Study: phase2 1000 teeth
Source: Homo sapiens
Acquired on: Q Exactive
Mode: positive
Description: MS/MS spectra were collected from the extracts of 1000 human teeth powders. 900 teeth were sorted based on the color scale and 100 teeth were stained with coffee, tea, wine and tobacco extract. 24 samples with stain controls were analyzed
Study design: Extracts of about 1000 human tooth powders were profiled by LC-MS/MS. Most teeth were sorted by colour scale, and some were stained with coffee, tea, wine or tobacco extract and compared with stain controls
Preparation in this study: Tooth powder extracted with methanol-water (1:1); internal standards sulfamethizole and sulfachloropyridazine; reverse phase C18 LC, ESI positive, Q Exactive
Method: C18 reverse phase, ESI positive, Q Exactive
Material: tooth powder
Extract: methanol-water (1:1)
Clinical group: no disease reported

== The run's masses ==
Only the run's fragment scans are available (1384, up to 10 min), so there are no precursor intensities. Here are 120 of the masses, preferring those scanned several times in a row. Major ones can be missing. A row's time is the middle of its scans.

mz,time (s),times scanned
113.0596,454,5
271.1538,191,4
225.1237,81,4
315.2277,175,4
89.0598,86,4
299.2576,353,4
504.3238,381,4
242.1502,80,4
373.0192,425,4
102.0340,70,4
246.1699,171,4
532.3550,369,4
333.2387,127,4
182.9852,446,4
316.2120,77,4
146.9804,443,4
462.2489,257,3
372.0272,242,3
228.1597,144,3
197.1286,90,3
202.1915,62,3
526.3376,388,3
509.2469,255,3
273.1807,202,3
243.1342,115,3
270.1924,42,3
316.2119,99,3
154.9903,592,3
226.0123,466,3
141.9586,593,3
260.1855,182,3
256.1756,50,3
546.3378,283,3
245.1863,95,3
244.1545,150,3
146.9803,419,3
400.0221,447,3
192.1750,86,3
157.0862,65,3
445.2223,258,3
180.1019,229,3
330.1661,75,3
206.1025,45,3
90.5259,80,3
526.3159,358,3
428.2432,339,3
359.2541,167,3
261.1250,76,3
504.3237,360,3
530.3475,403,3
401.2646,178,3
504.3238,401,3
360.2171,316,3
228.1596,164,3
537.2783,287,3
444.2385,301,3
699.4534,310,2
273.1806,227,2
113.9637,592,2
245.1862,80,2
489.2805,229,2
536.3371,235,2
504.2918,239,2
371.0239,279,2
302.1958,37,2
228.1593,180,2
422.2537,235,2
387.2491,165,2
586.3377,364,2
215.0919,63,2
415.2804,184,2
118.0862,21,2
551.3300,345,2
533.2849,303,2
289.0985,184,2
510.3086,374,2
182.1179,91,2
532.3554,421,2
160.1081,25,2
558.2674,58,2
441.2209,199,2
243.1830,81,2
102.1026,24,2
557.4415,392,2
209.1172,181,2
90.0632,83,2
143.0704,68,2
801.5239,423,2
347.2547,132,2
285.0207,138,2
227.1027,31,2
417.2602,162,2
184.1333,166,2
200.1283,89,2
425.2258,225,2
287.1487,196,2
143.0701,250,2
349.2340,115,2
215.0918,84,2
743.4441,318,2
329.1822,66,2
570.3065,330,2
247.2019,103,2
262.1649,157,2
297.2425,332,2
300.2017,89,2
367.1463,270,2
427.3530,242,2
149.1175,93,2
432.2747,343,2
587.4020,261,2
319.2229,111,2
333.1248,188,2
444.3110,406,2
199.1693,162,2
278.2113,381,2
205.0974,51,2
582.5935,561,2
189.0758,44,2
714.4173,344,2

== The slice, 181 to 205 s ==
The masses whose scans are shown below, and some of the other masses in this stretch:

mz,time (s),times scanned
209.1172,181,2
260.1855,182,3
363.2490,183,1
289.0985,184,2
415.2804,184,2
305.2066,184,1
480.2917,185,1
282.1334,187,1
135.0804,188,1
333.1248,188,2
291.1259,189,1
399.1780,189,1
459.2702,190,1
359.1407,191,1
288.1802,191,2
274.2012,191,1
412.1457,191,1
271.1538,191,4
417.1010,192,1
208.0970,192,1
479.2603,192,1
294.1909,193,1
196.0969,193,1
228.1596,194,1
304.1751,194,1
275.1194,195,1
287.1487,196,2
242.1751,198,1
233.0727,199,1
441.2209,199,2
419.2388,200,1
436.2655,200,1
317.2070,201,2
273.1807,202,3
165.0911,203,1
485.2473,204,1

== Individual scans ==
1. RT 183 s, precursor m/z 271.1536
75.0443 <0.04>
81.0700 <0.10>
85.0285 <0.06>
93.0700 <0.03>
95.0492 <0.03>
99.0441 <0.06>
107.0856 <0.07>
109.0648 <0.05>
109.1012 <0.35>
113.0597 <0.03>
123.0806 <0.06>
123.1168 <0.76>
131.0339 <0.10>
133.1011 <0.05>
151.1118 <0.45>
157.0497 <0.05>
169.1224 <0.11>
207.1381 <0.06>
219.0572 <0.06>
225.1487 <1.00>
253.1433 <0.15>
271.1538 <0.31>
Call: Composition C14H23O5+; not identified further. (p = 0.99).
Peaks: 271.1538: C14H23O5+ (precursor) | 253.1433: C14H21O4+ | 225.1487: C13H21O3+ | 207.1381: C13H19O2+ | 169.1224: C10H17O2+ | 157.0497: C7H9O4+ | 151.1118: C10H15O+ | 133.1011: C10H13+ | 131.0339: C5H7O4+ | 123.1168: C9H15+ | 123.0806: C8H11O+ | 109.1012: C8H13+ | 109.0648: C7H9O+ | 107.0856: C8H11+ | 99.0441: C5H7O2+ | 85.0285: C4H5O2+ | 81.0700: C6H9+

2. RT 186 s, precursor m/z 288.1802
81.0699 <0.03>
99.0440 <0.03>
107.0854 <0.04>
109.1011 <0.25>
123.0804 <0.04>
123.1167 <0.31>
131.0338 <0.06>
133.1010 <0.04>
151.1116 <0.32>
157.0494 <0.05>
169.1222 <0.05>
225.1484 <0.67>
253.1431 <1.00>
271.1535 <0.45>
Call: Likely formula C14H22O5 ([M+NH4]+, ion C14H26NO5+). (p = 0.99).
Peaks: 271.1535: C14H23O5+ | 253.1431: C14H21O4+ | 225.1484: C13H21O3+ | 169.1222: C10H17O2+ | 157.0494: C7H9O4+ | 151.1116: C10H15O+ | 131.0338: C5H7O4+ | 123.1167: C9H15+ | 109.1011: C8H13+

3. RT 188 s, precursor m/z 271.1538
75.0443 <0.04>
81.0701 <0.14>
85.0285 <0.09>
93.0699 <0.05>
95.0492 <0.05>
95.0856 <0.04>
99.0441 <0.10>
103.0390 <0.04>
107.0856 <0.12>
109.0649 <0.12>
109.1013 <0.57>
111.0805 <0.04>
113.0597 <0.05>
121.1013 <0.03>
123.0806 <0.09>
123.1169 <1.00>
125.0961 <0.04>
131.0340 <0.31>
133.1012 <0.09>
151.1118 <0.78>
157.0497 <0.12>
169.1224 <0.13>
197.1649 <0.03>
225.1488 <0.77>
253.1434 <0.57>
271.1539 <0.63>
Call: Elutes with scan 2, and together they fit one molecule, C14H22O5, as [M+NH4]+ there and [M+H]+ here. That would make the ion C14H23O5+.
Peaks: 271.1539: C14H23O5+ (precursor) | 253.1434: C14H21O4+ | 225.1488: C13H21O3+ | 169.1224: C10H17O2+ | 157.0497: C7H9O4+ | 151.1118: C10H15O+ | 133.1012: C10H13+ | 131.0340: C5H7O4+ | 125.0961: C8H13O+ | 123.1169: C9H15+ | 123.0806: C8H11O+ | 113.0597: C6H9O2+ | 109.1013: C8H13+ | 109.0649: C7H9O+ | 107.0856: C8H11+ | 103.0390: C4H7O3+ | 99.0441: C5H7O2+ | 95.0856: C7H11+ | 95.0492: C6H7O+ | 93.0699: C7H9+ | 85.0285: C4H5O2+ | 81.0701: C6H9+

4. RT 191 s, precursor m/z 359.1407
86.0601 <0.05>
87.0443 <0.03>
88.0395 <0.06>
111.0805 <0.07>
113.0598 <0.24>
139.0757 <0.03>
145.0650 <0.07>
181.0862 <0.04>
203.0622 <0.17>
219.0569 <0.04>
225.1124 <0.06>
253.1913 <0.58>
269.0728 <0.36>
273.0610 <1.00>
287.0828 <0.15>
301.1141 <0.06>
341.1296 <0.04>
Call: Fragments with one fitting formula: 113.0598 C6H9O2+, 111.0805 C7H11O+, 88.0395 C3H6NO2+.

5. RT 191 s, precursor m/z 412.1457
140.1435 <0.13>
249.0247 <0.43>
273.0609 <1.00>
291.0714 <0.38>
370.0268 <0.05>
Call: Fragments with one fitting formula: 140.1435 C9H18N+.

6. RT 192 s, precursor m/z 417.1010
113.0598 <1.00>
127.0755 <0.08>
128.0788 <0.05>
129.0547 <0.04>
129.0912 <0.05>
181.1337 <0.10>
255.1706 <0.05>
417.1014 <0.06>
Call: Fragments with one fitting formula: 129.0912 C7H13O2+, 127.0755 C7H11O2+, 113.0598 C6H9O2+.

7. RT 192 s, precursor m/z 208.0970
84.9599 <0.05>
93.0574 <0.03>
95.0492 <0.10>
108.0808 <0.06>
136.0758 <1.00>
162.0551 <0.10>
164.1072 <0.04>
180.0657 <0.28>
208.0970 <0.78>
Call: Likely formula C11H13NO3 ([M+H]+, ion C11H14NO3+). (p = 0.74).
Candidates for C11H13NO3 [M+H]+, with the chance of each: ethyl 4-[formyl(methyl)amino]benzoate, CCOC(=O)c1ccc(N(C)C=O)cc1 (0.29) | ethyl N-(4-formylphenyl)-N-methylcarbamate, CCOC(=O)N(C)c1ccc(C=O)cc1 (0.04) | something else (0.67)
Peaks: 208.0970: C11H14NO3+ (precursor) | 180.0657: C9H10NO3+ | 162.0551: C9H8NO2+ | 136.0758: C8H10NO+ | 108.0808: C7H10N+ | 95.0492: C6H7O+

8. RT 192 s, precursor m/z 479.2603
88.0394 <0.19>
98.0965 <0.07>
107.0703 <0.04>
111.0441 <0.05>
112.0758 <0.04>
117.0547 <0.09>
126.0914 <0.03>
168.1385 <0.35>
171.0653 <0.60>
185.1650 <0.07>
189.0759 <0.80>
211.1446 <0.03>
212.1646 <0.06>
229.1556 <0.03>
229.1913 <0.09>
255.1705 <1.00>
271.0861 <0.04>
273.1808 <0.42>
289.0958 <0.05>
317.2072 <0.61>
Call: Likely formula C21H38N2O10 ([M+H]+, ion C21H39N2O10+). (p = 0.79).
Peaks: 317.2072: C15H29N2O5+ | 273.1808: C13H25N2O4+ | 255.1705: C13H23N2O3+ | 229.1913: C12H25N2O2+ | 212.1646: C12H22NO2+ | 189.0759: C8H13O5+ | 185.1650: C10H21N2O+ | 171.0653: C8H11O4+ | 168.1385: C10H18NO+ | 117.0547: C5H9O3+ | 111.0441: C6H7O2+ | 98.0965: C6H12N+ | 88.0394: C3H6NO2+

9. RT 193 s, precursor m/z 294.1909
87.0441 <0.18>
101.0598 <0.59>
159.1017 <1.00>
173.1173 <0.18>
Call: Ion formula probably C13H28NO6+. (p = 0.80).
Peaks: 173.1173: C9H17O3+ | 159.1017: C8H15O3+ | 101.0598: C5H9O2+ | 87.0441: C4H7O2+

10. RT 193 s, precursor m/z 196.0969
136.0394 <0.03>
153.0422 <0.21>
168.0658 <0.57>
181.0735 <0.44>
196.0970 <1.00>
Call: Likely formula C10H13NO3 ([M+H]+, ion C10H14NO3+). (p = 0.99). Class: Benzene and substituted derivatives.
Peaks: 196.0970: C10H14NO3+ (precursor) | 181.0735: C9H11NO3+• | 168.0658: C8H10NO3+ | 153.0422: C7H7NO3+• | 136.0394: C7H6NO2+

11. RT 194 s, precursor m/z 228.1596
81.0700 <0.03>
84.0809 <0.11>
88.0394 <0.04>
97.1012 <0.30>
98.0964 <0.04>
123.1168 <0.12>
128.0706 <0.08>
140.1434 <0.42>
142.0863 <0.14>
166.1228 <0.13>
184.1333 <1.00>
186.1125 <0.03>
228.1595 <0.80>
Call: Composition C12H22NO3+; not identified further. (p = 0.99).
Peaks: 228.1595: C12H22NO3+ (precursor) | 184.1333: C10H18NO2+ | 166.1228: C10H16NO+ | 142.0863: C7H12NO2+ | 140.1434: C9H18N+ | 128.0706: C6H10NO2+ | 123.1168: C9H15+ | 97.1012: C7H13+ | 84.0809: C5H10N+

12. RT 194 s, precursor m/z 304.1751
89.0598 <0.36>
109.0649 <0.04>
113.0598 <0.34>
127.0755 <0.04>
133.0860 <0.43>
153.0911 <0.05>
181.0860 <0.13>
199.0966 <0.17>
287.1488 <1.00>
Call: Likely formula C14H22O6 ([M+NH4]+, ion C14H26NO6+). (p = 0.90).
Peaks: 287.1488: C14H23O6+ | 199.0966: C10H15O4+ | 153.0911: C9H13O2+ | 133.0860: C6H13O3+ | 127.0755: C7H11O2+ | 113.0598: C6H9O2+ | 109.0649: C7H9O+ | 89.0598: C4H9O2+

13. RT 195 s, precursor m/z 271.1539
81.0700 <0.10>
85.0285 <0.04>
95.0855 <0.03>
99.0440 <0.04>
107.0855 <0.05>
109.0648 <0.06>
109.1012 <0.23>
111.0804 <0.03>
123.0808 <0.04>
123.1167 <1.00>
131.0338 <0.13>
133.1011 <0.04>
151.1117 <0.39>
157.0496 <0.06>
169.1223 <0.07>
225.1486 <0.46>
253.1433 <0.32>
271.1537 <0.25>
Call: Elutes with scan 2, and together they fit one molecule, C14H22O5, as [M+NH4]+ there and [M+H]+ here. That would make the ion C14H23O5+.
Peaks: 271.1537: C14H23O5+ (precursor) | 253.1433: C14H21O4+ | 225.1486: C13H21O3+ | 169.1223: C10H17O2+ | 157.0496: C7H9O4+ | 151.1117: C10H15O+ | 131.0338: C5H7O4+ | 123.1167: C9H15+ | 123.0808: C8H11O+ | 109.1012: C8H13+ | 109.0648: C7H9O+ | 107.0855: C8H11+ | 99.0440: C5H7O2+ | 85.0285: C4H5O2+ | 81.0700: C6H9+

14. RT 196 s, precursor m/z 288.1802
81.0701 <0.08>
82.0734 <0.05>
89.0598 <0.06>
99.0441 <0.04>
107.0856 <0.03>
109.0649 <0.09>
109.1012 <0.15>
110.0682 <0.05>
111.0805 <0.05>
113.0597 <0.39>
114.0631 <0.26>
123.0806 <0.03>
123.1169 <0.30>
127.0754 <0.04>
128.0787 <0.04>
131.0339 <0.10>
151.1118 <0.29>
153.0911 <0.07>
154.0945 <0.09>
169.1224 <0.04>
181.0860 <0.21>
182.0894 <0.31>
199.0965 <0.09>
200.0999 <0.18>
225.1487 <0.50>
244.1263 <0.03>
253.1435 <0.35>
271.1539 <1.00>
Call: Likely formula C14H22O5 ([M+NH4]+, ion C14H26NO5+). (p = 0.94).
Peaks: 271.1539: C14H23O5+ | 253.1435: C14H21O4+ | 225.1487: C13H21O3+ | 199.0965: C10H15O4+ | 169.1224: C10H17O2+ | 153.0911: C9H13O2+ | 151.1118: C10H15O+ | 131.0339: C5H7O4+ | 123.1169: C9H15+ | 113.0597: C6H9O2+ | 111.0805: C7H11O+ | 109.1012: C8H13+ | 109.0649: C7H9O+ | 89.0598: C4H9O2+ | 81.0701: C6H9+

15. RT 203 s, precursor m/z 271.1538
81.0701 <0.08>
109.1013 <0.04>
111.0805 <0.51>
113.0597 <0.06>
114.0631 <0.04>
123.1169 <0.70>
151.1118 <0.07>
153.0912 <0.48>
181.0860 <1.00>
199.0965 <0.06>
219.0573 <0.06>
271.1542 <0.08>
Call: This mass peaks at the same time as that of scan 2, and the two masses fit one molecule, C14H22O5, as [M+NH4]+ there and [M+H]+ here. The ion is then C14H23O5+.
Peaks: 271.1542: C14H23O5+ (precursor) | 199.0965: C10H15O4+ | 181.0860: C10H13O3+ | 153.0912: C9H13O2+ | 151.1118: C10H15O+ | 123.1169: C9H15+ | 113.0597: C6H9O2+ | 111.0805: C7H11O+ | 81.0701: C6H9+

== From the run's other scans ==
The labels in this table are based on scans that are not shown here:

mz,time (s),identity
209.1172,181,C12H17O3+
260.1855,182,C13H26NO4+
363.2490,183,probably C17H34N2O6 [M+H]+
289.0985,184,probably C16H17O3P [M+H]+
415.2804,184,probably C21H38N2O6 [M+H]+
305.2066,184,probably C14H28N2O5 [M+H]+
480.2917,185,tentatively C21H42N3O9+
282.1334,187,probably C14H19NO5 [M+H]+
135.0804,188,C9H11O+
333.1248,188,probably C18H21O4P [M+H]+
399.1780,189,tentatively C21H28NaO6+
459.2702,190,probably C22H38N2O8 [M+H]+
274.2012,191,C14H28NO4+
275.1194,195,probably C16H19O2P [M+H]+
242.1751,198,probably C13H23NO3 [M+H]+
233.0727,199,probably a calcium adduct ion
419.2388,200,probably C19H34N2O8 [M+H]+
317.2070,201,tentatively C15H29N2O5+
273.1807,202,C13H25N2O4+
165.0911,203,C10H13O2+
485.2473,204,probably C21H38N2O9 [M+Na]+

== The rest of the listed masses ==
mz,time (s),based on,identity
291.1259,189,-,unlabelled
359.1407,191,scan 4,unlabelled
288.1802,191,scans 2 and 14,probably C14H22O5 [M+NH4]+
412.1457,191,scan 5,unlabelled
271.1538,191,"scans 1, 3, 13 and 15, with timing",probably [M+H]+ of the molecule that gives 288.1802 (C14H22O5)
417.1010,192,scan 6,unlabelled
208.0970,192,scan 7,probably C11H13NO3 [M+H]+
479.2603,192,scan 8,probably C21H38N2O10 [M+H]+
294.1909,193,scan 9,tentatively C13H28NO6+
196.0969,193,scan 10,probably C10H13NO3 [M+H]+
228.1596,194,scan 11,C12H22NO3+
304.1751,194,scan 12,probably C14H22O6 [M+NH4]+
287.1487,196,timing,probably [M+H]+ of the molecule that gives 304.1751 (C14H22O6)
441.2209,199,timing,probably [M+Na]+ of the molecule that gives 419.2388 (C19H34N2O8)
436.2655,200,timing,probably [M+NH4]+ of the molecule that gives 419.2388 (C19H34N2O8)

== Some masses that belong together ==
- At 191 s, 2 masses probably come from one molecule, C14H22O5: 288.1802 [M+NH4]+ and 271.1538 [M+H]+.
- At 194 s, 2 masses probably come from one molecule, C14H22O6: 304.1751 [M+NH4]+ and 287.1487 [M+H]+.
- At 200 s, 3 masses probably come from one molecule, C19H34N2O8: 419.2388 [M+H]+, 441.2209 [M+Na]+ and 436.2655 [M+NH4]+.